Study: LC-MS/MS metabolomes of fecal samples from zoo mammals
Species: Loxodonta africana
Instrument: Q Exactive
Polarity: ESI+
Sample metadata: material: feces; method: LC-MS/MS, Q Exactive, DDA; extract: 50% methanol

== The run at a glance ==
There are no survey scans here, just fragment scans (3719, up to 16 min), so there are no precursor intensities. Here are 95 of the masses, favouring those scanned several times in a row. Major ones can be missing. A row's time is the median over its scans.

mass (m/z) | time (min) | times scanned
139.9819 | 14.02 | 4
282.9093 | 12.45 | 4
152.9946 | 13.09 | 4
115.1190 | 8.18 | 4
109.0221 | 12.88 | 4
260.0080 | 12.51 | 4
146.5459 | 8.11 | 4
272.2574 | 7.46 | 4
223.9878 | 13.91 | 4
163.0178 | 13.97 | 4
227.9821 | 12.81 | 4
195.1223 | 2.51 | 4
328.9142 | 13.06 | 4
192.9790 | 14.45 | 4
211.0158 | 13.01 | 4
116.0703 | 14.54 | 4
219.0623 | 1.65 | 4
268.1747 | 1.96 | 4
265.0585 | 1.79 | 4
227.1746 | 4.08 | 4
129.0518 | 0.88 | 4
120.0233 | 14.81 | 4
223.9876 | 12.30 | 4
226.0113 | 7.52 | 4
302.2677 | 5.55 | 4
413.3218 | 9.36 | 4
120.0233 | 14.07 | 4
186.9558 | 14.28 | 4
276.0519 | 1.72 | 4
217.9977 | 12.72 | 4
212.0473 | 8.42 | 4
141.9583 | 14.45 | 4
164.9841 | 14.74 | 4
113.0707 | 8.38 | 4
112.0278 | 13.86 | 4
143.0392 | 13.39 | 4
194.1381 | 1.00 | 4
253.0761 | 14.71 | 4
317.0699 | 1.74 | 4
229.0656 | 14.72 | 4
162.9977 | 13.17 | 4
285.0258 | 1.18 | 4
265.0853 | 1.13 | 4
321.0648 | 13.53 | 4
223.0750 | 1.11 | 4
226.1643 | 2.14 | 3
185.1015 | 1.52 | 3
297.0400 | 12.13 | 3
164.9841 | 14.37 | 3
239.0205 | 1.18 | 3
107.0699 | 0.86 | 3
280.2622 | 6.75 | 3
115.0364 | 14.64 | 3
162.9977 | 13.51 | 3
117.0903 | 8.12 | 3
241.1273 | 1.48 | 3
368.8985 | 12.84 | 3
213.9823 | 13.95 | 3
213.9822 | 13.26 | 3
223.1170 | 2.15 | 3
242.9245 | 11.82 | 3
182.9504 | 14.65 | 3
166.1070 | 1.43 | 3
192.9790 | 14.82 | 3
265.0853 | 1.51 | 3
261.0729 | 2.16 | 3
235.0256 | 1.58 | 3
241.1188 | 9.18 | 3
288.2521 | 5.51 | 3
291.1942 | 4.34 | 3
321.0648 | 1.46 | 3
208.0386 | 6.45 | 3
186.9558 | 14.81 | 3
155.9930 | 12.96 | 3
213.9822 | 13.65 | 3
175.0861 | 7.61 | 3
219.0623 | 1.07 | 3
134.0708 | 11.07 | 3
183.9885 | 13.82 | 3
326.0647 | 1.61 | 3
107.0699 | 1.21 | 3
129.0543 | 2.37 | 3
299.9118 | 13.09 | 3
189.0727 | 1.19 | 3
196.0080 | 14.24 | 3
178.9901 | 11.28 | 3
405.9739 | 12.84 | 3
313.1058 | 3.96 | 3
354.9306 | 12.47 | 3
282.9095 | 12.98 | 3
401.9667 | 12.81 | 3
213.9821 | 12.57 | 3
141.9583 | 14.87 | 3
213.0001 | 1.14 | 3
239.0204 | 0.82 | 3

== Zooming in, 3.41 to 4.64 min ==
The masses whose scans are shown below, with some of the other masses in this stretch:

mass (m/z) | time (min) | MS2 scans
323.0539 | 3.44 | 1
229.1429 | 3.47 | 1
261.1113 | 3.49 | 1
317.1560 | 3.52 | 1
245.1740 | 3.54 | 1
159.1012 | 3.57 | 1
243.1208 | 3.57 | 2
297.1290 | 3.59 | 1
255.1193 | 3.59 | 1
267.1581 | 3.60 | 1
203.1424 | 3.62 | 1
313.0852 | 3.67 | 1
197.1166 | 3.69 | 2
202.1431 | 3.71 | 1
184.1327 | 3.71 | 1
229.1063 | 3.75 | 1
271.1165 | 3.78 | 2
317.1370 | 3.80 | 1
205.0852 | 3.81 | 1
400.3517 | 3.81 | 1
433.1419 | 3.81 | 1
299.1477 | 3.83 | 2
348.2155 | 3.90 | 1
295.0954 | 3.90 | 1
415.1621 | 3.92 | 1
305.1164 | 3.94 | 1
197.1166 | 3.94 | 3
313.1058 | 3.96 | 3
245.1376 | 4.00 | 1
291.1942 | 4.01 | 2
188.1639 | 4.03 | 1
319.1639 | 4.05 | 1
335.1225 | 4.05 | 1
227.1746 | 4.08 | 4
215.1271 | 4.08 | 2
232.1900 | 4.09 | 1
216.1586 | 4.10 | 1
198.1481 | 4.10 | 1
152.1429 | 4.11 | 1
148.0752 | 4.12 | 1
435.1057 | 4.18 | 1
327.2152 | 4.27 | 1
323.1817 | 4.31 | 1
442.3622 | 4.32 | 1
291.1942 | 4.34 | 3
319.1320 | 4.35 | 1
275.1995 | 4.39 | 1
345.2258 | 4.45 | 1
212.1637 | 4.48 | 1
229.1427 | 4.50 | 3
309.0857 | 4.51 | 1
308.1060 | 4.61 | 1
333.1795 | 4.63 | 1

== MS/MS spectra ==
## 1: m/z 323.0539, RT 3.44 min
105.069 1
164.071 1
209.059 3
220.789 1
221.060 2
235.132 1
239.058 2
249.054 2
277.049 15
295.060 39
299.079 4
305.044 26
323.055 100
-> Likely formula C18H10O6 ([M+H]+, ion C18H11O6+).
Fragment ions:
  m/z 323.055 C18H11O6+ (precursor)
  m/z 295.060 C17H11O5+
  m/z 277.049 C17H9O4+
  m/z 221.060 C15H9O2+
  m/z 209.059 C14H9O2+

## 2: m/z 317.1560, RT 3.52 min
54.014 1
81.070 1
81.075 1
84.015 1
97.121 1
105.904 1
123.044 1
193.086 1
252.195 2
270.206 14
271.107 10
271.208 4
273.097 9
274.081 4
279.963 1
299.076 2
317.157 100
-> Fragments with one fitting formula: 123.044 C7H7O2+, 81.070 C6H9+. No confident formula. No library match.

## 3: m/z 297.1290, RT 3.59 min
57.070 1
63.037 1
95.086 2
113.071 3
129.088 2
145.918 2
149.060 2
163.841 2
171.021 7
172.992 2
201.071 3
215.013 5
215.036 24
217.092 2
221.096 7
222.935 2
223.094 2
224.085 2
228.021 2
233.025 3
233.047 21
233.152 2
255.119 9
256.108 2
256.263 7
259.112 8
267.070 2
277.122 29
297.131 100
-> Precursor loses C2H2O to 255.119. Fragments with one fitting formula: 113.071 C5H9N2O+, 95.086 C7H11+, 57.070 C4H9+. No confident formula. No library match.

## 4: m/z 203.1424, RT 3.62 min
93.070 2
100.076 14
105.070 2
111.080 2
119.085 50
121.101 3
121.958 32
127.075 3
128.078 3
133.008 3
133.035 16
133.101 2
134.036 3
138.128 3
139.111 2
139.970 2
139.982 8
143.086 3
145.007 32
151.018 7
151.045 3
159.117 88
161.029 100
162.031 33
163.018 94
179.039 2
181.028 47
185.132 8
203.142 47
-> The ion is C14H19O+.

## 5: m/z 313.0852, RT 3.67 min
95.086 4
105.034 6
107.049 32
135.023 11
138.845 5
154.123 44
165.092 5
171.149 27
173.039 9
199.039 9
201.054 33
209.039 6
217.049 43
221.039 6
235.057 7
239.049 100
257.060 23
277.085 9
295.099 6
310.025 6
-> Fragments with one fitting formula: 154.123 C9H16NO+, 107.049 C7H7O+. No confident formula. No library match.

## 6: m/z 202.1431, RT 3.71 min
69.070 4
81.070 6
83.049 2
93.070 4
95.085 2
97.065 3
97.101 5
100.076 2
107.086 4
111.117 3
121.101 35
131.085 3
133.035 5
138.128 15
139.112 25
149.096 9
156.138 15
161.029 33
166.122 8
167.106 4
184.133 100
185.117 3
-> Likely formula C10H19NO3 ([M+H]+, ion C10H20NO3+). Class: Fatty Acyls.
Fragment ions:
  m/z 184.133 C10H18NO2+
  m/z 167.106 C10H15O2+
  m/z 166.122 C10H16NO+
  m/z 156.138 C9H18NO+
  m/z 149.096 C10H13O+
  m/z 139.112 C9H15O+
  m/z 138.128 C9H16N+
  m/z 121.101 C9H13+
  m/z 97.101 C7H13+
  m/z 81.070 C6H9+
Structure candidates for C10H19NO3 [M+H]+, most likely first:
  44% 10-amino-10-oxodecanoic acid, NC(=O)CCCCCCCCC(=O)O
  56% something else

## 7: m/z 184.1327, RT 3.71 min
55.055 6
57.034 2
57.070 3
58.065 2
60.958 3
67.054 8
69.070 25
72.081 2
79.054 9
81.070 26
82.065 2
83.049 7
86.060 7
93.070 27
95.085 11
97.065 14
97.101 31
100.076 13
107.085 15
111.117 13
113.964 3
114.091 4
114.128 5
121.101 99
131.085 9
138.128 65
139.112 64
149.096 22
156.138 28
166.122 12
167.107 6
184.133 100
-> Comes out with scan 6, and together they fit one molecule, C10H19NO3, as [M+H]+ there and [M+H-H2O]+ here. The ion is then C10H18NO2+.
Fragment ions:
  m/z 184.133 C10H18NO2+ (precursor)
  m/z 167.107 C10H15O2+
  m/z 166.122 C10H16NO+
  m/z 156.138 C9H18NO+
  m/z 149.096 C10H13O+
  m/z 139.112 C9H15O+
  m/z 138.128 C9H16N+
  m/z 131.085 C10H11+
  m/z 121.101 C9H13+
  m/z 111.117 C8H15+
  m/z 107.085 C8H11+
  m/z 97.101 C7H13+
  m/z 97.065 C6H9O+
  m/z 95.085 C7H11+
  m/z 93.070 C7H9+
  m/z 83.049 C5H7O+
  m/z 82.065 C5H8N+
  m/z 81.070 C6H9+
  m/z 79.054 C6H7+
  m/z 69.070 C5H9+
  m/z 67.054 C5H7+

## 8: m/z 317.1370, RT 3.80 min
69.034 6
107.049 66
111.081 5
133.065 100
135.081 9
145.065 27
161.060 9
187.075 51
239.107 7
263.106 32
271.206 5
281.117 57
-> The ion is C18H21O5+.
Fragment ions:
  m/z 281.117 C18H17O3+
  m/z 263.106 C18H15O2+
  m/z 239.107 C16H15O2+
  m/z 187.075 C12H11O2+
  m/z 161.060 C10H9O2+
  m/z 145.065 C10H9O+
  m/z 135.081 C9H11O+
  m/z 133.065 C9H9O+
  m/z 111.081 C7H11O+
  m/z 107.049 C7H7O+
  m/z 69.034 C4H5O+

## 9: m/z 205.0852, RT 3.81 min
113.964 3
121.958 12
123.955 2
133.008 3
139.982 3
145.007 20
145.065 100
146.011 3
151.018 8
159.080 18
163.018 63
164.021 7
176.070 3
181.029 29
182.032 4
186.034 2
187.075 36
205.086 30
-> The ion is C12H13O3+.
Fragment ions:
  m/z 205.086 C12H13O3+ (precursor)
  m/z 187.075 C12H11O2+
  m/z 159.080 C11H11O+
  m/z 145.065 C10H9O+

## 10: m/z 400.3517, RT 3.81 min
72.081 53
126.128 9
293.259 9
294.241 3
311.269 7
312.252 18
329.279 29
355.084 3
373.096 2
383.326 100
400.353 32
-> Likely formula C22H45N3O3 ([M+H]+, ion C22H46N3O3+).
Fragment ions:
  m/z 400.353 C22H46N3O3+ (precursor)
  m/z 383.326 C22H43N2O3+
  m/z 329.279 C18H37N2O3+
  m/z 312.252 C18H34NO3+
  m/z 311.269 C18H35N2O2+
  m/z 126.128 C8H16N+
  m/z 72.081 C4H10N+
Structure candidates for C22H45N3O3 [M+H]+, most likely first:
  12% NCCCCNCCCCNC(=O)CCCCCCCCCCCCC(=O)O (in silico)
  3% NCCCCNCCCNC(=O)CCCCCCCCCCCCCC(=O)O (in silico)
  85% something else

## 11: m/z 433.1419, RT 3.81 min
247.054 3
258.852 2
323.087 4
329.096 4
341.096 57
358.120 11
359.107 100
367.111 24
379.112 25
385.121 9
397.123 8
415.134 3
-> Precursor loses 3 H2O to 379.112. Formula candidates: C29H21O4+, score 0.81; C15H26N2NaO11+, score 0.18. Under C29H21O4+: assigned product ions: 397.123 C29H17O2+, 385.121 C28H17O2+, 379.112 C29H15O+, 367.111 C28H15O+, 359.107 C26H15O2+, 329.096 C25H13O+. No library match.

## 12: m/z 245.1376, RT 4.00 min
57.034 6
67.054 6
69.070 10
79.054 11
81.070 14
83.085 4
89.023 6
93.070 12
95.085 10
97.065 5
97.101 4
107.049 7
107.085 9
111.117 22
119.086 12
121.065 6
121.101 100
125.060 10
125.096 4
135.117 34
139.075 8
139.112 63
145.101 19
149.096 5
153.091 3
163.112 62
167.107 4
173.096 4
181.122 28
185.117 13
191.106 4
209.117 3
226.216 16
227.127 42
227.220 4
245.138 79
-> Likely formula C12H20O5 ([M+H]+, ion C12H21O5+).
Fragment ions:
  m/z 245.138 C12H21O5+ (precursor)
  m/z 227.127 C12H19O4+
  m/z 191.106 C12H15O2+
  m/z 185.117 C10H17O3+
  m/z 181.122 C11H17O2+
  m/z 173.096 C12H13O+
  m/z 167.107 C10H15O2+
  m/z 163.112 C11H15O+
  m/z 149.096 C10H13O+
  m/z 145.101 C11H13+
  m/z 139.112 C9H15O+
  m/z 139.075 C8H11O2+
  m/z 135.117 C10H15+
  m/z 125.060 C7H9O2+
  m/z 121.101 C9H13+
  m/z 121.065 C8H9O+
  m/z 119.086 C9H11+
  m/z 111.117 C8H15+
  m/z 107.085 C8H11+
  m/z 107.049 C7H7O+
  m/z 97.065 C6H9O+
  m/z 95.085 C7H11+
  m/z 93.070 C7H9+
  m/z 89.023 C3H5O3+
  m/z 83.085 C6H11+
  m/z 81.070 C6H9+
  m/z 79.054 C6H7+
  m/z 69.070 C5H9+
  m/z 67.054 C5H7+
  m/z 57.034 C3H5O+
Structure candidates for C12H20O5 [M+H]+, most likely first:
  9% Pandangolide 1a, CC1CCCCCC(O)C(=O)C(O)CC(=O)O1
  5% 6-[5-(carboxymethyl)oxolan-2-yl]hexanoic acid, O=C(O)CCCCCC1CCC(CC(=O)O)O1
  3% O=C(O)CCCCCCCC1OC(=O)CC1O
  83% something else

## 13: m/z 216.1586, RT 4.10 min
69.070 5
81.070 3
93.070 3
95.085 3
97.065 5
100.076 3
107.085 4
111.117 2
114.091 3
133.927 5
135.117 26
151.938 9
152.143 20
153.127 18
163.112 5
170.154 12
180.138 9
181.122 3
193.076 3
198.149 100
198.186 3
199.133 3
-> Likely formula C11H21NO3 ([M+H]+, ion C11H22NO3+).
Fragment ions:
  m/z 198.149 C11H20NO2+
  m/z 180.138 C11H18NO+
  m/z 170.154 C10H20NO+
  m/z 163.112 C11H15O+
  m/z 153.127 C10H17O+
  m/z 152.143 C10H18N+
  m/z 135.117 C10H15+
  m/z 97.065 C6H9O+
  m/z 69.070 C5H9+
Structure candidates for C11H21NO3 [M+H]+, most likely first:
  19% 11-amino-11-oxoundecanoic acid, NC(=O)CCCCCCCCCC(=O)O (in silico)
  3% 11-amino-2-oxoundecanoic acid, NCCCCCCCCCC(=O)C(=O)O
  78% something else

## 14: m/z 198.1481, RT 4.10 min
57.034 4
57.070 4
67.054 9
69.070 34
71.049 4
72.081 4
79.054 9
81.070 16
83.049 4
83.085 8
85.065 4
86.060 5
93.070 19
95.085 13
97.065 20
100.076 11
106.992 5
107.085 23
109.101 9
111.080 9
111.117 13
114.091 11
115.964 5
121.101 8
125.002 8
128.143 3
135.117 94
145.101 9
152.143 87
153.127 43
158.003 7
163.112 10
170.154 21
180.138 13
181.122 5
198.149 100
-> Comes out with scan 13, and together they fit one molecule, C11H21NO3, as [M+H]+ there and [M+H-H2O]+ here. So this ion is probably C11H20NO2+.
Fragment ions:
  m/z 198.149 C11H20NO2+ (precursor)
  m/z 181.122 C11H17O2+
  m/z 180.138 C11H18NO+
  m/z 170.154 C10H20NO+
  m/z 163.112 C11H15O+
  m/z 153.127 C10H17O+
  m/z 152.143 C10H18N+
  m/z 145.101 C11H13+
  m/z 135.117 C10H15+
  m/z 121.101 C9H13+
  m/z 114.091 C6H12NO+
  m/z 111.117 C8H15+
  m/z 111.080 C7H11O+
  m/z 109.101 C8H13+
  m/z 107.085 C8H11+
  m/z 100.076 C5H10NO+
  m/z 97.065 C6H9O+
  m/z 95.085 C7H11+
  m/z 93.070 C7H9+
  m/z 86.060 C4H8NO+
  m/z 85.065 C5H9O+
  m/z 83.085 C6H11+
  m/z 81.070 C6H9+
  m/z 79.054 C6H7+
  m/z 72.081 C4H10N+
  m/z 71.049 C4H7O+
  m/z 69.070 C5H9+
  m/z 67.054 C5H7+
  m/z 57.070 C4H9+
  m/z 57.034 C3H5O+

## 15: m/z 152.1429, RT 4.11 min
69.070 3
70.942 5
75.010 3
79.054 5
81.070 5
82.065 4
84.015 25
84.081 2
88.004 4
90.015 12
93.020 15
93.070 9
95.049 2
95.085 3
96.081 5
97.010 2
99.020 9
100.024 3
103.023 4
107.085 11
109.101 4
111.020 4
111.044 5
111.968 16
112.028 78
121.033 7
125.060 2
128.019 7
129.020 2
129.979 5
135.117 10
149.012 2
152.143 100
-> Best ion formula, uncertain: C10H18N+. Possibly formed in the source. Some main peaks are unassigned, so the spectrum may be mixed.

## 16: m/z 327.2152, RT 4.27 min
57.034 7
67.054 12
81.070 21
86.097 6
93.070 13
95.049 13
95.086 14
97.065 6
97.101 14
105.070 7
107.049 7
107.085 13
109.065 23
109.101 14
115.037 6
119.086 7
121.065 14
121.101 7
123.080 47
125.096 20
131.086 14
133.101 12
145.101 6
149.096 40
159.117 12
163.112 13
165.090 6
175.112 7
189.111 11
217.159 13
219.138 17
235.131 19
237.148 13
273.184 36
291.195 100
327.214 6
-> Likely formula C18H30O5 ([M+H]+, ion C18H31O5+).
Fragment ions:
  m/z 327.214 C18H31O5+ (precursor)
  m/z 291.195 C18H27O3+
  m/z 273.184 C18H25O2+
  m/z 237.148 C14H21O3+
  m/z 217.159 C15H21O+
  m/z 175.112 C12H15O+
  m/z 165.090 C10H13O2+
  m/z 163.112 C11H15O+
  m/z 159.117 C12H15+
  m/z 149.096 C10H13O+
  m/z 145.101 C11H13+
  m/z 133.101 C10H13+
  m/z 131.086 C10H11+
  m/z 125.096 C8H13O+
  m/z 123.080 C8H11O+
  m/z 121.101 C9H13+
  m/z 121.065 C8H9O+
  m/z 119.086 C9H11+
  m/z 109.101 C8H13+
  m/z 109.065 C7H9O+
  m/z 107.085 C8H11+
  m/z 107.049 C7H7O+
  m/z 105.070 C8H9+
  m/z 97.101 C7H13+
  m/z 97.065 C6H9O+
  m/z 95.086 C7H11+
  m/z 95.049 C6H7O+
  m/z 93.070 C7H9+
  m/z 81.070 C6H9+
  m/z 67.054 C5H7+
  m/z 57.034 C3H5O+

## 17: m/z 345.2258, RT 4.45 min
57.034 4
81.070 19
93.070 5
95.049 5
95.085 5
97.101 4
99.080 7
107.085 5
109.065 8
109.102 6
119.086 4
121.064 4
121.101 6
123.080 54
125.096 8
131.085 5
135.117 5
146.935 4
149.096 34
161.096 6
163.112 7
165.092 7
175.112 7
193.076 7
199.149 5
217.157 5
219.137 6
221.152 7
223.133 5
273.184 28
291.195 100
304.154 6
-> Likely formula C18H32O6 ([M+H]+, ion C18H33O6+).
Fragment ions:
  m/z 291.195 C18H27O3+
  m/z 273.184 C18H25O2+
  m/z 199.149 C15H19+
  m/z 175.112 C12H15O+
  m/z 165.092 C10H13O2+
  m/z 163.112 C11H15O+
  m/z 161.096 C11H13O+
  m/z 149.096 C10H13O+
  m/z 135.117 C10H15+
  m/z 131.085 C10H11+
  m/z 125.096 C8H13O+
  m/z 123.080 C8H11O+
  m/z 121.101 C9H13+
  m/z 109.102 C8H13+
  m/z 109.065 C7H9O+
  m/z 107.085 C8H11+
  m/z 99.080 C6H11O+
  m/z 97.101 C7H13+
  m/z 95.085 C7H11+
  m/z 95.049 C6H7O+
  m/z 93.070 C7H9+
  m/z 81.070 C6H9+
Structure candidates for C18H32O6 [M+H]+, most likely first:
  8% delta14-9-PhytoF, CCC(O)C=CC(O)C1CC(O)C(CCCCCCCC(=O)O)O1
  5% FA 18:2+4O, CCC(O)C1CC(O)C(C=CC(O)CCCCCCCC(=O)O)O1
  4% delta14-10-PhytoF, CCC(O)C=CC1OC(C(O)CCCCCCCC(=O)O)CC1O
  83% something else

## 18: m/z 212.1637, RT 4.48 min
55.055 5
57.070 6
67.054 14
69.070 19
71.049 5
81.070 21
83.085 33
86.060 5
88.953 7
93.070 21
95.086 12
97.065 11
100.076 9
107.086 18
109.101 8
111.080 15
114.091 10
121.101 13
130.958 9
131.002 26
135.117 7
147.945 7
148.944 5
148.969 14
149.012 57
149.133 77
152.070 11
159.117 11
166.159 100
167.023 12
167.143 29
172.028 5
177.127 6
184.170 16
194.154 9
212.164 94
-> The ion is C12H22NO2+.
Fragment ions:
  m/z 212.164 C12H22NO2+ (precursor)
  m/z 194.154 C12H20NO+
  m/z 184.170 C11H22NO+
  m/z 177.127 C12H17O+
  m/z 167.143 C11H19O+
  m/z 166.159 C11H20N+
  m/z 159.117 C12H15+
  m/z 149.133 C11H17+
  m/z 135.117 C10H15+
  m/z 121.101 C9H13+
  m/z 114.091 C6H12NO+
  m/z 111.080 C7H11O+
  m/z 109.101 C8H13+
  m/z 107.086 C8H11+
  m/z 100.076 C5H10NO+
  m/z 97.065 C6H9O+
  m/z 95.086 C7H11+
  m/z 93.070 C7H9+
  m/z 86.060 C4H8NO+
  m/z 83.085 C6H11+
  m/z 81.070 C6H9+
  m/z 71.049 C4H7O+
  m/z 69.070 C5H9+
  m/z 67.054 C5H7+
  m/z 57.070 C4H9+
  m/z 55.055 C4H7+
Structure candidates, most likely first:
  16% azacyclotridecane-2,13-dione, O=C1CCCCCCCCCCC(=O)N1 as [M+H]+
  9% 12-amino-12-oxododecanoic acid, NC(=O)CCCCCCCCCCC(=O)O as [M+H-H2O]+ (in silico)
  75% something else

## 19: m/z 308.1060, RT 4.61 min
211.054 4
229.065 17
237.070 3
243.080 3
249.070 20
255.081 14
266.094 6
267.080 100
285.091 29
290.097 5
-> Formula only (level 4): ion C22H14NO+; adduct uncertain.
Fragment ions:
  m/z 290.097 C22H12N+
  m/z 267.080 C20H11O+
  m/z 255.081 C19H11O+
  m/z 229.065 C17H9O+

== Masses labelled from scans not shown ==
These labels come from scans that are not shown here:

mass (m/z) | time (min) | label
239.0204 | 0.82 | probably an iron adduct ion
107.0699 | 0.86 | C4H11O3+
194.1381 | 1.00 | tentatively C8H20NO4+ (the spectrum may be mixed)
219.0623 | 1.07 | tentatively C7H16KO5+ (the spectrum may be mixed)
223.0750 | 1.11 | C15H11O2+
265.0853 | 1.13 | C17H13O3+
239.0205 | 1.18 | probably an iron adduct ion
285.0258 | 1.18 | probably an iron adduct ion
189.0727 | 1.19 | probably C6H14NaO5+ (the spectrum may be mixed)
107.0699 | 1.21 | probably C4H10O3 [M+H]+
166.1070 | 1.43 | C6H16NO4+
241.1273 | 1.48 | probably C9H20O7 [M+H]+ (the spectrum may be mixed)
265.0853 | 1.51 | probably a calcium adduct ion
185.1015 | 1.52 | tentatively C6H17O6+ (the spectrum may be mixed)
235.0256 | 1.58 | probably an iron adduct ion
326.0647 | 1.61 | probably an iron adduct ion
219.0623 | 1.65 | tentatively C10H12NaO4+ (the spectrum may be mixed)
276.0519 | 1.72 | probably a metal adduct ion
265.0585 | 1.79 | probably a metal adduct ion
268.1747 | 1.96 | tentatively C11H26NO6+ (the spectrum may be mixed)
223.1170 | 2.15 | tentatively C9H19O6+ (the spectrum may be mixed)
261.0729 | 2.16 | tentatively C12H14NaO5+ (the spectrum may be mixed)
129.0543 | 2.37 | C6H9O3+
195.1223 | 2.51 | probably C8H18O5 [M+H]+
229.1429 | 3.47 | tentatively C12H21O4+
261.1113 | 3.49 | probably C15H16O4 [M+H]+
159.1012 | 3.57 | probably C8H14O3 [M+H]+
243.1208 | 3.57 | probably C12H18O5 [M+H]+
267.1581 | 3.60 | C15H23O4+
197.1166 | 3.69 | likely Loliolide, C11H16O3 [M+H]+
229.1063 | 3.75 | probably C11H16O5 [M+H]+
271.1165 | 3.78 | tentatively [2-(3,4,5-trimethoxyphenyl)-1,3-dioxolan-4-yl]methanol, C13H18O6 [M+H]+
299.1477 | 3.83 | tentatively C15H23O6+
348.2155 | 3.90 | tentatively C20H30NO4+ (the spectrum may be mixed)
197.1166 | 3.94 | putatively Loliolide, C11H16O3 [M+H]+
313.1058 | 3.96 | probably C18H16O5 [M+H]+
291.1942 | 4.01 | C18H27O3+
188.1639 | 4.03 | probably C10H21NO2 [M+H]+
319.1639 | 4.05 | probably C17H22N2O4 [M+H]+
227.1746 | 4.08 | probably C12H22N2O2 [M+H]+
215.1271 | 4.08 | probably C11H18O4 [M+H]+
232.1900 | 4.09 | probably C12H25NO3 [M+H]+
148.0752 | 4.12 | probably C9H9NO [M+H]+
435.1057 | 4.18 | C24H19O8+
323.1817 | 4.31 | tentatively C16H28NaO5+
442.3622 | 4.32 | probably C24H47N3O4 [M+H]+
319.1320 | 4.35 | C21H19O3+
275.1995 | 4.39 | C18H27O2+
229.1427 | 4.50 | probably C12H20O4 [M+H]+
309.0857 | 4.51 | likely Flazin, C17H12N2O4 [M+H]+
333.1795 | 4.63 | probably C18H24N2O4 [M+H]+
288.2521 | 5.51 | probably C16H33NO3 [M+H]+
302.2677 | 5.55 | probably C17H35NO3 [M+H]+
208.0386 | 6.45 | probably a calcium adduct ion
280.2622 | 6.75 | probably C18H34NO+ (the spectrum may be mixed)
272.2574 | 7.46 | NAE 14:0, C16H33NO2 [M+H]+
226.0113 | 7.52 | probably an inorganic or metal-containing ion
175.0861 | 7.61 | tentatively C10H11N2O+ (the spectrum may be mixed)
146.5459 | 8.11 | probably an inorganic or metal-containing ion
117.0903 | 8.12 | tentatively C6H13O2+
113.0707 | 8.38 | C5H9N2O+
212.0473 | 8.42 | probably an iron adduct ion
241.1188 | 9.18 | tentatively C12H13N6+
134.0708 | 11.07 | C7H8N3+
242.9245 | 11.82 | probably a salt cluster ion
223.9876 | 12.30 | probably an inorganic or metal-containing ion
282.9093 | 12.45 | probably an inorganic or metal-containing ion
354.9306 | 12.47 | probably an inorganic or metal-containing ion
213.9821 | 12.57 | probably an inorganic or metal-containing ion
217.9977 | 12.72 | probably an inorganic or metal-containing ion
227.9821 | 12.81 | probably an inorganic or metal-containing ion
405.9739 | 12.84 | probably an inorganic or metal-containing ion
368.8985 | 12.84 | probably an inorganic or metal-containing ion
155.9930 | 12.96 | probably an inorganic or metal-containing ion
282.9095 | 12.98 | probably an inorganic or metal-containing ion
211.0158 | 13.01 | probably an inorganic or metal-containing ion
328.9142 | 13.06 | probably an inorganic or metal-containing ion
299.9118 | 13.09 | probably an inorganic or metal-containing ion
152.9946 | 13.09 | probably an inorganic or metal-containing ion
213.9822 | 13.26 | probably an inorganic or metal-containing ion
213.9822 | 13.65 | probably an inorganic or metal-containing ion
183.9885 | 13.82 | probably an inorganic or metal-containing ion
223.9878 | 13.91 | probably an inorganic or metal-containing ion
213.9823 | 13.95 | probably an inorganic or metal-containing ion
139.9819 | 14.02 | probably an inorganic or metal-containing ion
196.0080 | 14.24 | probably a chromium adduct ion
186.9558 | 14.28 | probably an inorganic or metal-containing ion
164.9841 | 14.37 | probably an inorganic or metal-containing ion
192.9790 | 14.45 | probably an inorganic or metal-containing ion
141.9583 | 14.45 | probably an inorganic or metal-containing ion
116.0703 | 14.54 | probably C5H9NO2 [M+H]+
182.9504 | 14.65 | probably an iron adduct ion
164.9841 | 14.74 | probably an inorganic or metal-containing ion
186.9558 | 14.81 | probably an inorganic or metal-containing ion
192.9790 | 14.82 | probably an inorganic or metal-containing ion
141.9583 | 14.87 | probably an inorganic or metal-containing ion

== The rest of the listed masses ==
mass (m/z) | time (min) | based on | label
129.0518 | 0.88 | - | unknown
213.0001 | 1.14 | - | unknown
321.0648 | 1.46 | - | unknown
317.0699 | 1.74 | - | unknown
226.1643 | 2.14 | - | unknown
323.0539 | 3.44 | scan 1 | probably C18H10O6 [M+H]+
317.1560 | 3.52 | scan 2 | unknown
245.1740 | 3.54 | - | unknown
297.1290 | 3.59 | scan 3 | unknown
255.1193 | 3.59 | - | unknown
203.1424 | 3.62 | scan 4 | probably C14H19O+
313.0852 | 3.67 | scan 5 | unknown
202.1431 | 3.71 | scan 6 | probably C10H19NO3 [M+H]+
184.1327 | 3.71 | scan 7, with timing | probably [M+H-H2O]+ of the molecule that gives 202.1431 (C10H19NO3)
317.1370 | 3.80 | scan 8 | C18H21O5+
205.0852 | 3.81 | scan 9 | C12H13O3+
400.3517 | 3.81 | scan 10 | probably C22H45N3O3 [M+H]+
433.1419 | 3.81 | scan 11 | unknown
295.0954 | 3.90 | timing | probably [M+H-H2O]+ of the molecule that gives 313.1058 (C18H16O5)
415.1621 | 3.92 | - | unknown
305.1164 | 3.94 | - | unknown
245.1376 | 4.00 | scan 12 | probably C12H20O5 [M+H]+
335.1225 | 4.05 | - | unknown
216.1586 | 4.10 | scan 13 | probably C11H21NO3 [M+H]+
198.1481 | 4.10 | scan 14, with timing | probably [M+H-H2O]+ of the molecule that gives 216.1586 (C11H21NO3)
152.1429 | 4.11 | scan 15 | tentatively C10H18N+ (the spectrum may be mixed)
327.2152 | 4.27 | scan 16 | probably C18H30O5 [M+H]+
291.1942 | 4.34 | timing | probably [M+H-2H2O]+ of the molecule that gives 327.2152 (C18H30O5)
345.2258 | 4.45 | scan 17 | probably C18H32O6 [M+H]+
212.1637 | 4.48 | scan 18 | C12H22NO2+
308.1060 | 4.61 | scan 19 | C22H14NO+
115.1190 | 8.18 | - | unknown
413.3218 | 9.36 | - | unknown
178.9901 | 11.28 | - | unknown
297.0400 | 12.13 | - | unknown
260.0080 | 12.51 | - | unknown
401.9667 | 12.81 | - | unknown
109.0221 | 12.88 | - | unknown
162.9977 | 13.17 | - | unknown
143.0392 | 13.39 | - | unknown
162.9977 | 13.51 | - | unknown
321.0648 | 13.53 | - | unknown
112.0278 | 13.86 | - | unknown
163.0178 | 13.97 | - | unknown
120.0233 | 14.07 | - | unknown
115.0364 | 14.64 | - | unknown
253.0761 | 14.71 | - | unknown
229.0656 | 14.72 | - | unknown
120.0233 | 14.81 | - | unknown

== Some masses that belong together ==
- At 3.71 min, 2 masses probably come from one molecule, C10H19NO3: 202.1431 [M+H]+ and 184.1327 [M+H-H2O]+.
- At 3.96 min, 2 masses probably come from one molecule, C18H16O5: 313.1058 [M+H]+ and 295.0954 [M+H-H2O]+.
- At 4.10 min, 2 masses probably come from one molecule, C11H21NO3: 216.1586 [M+H]+ and 198.1481 [M+H-H2O]+.
- At 4.27 min, 2 masses probably come from one molecule, C18H30O5: 327.2152 [M+H]+ and 291.1942 [M+H-2H2O]+.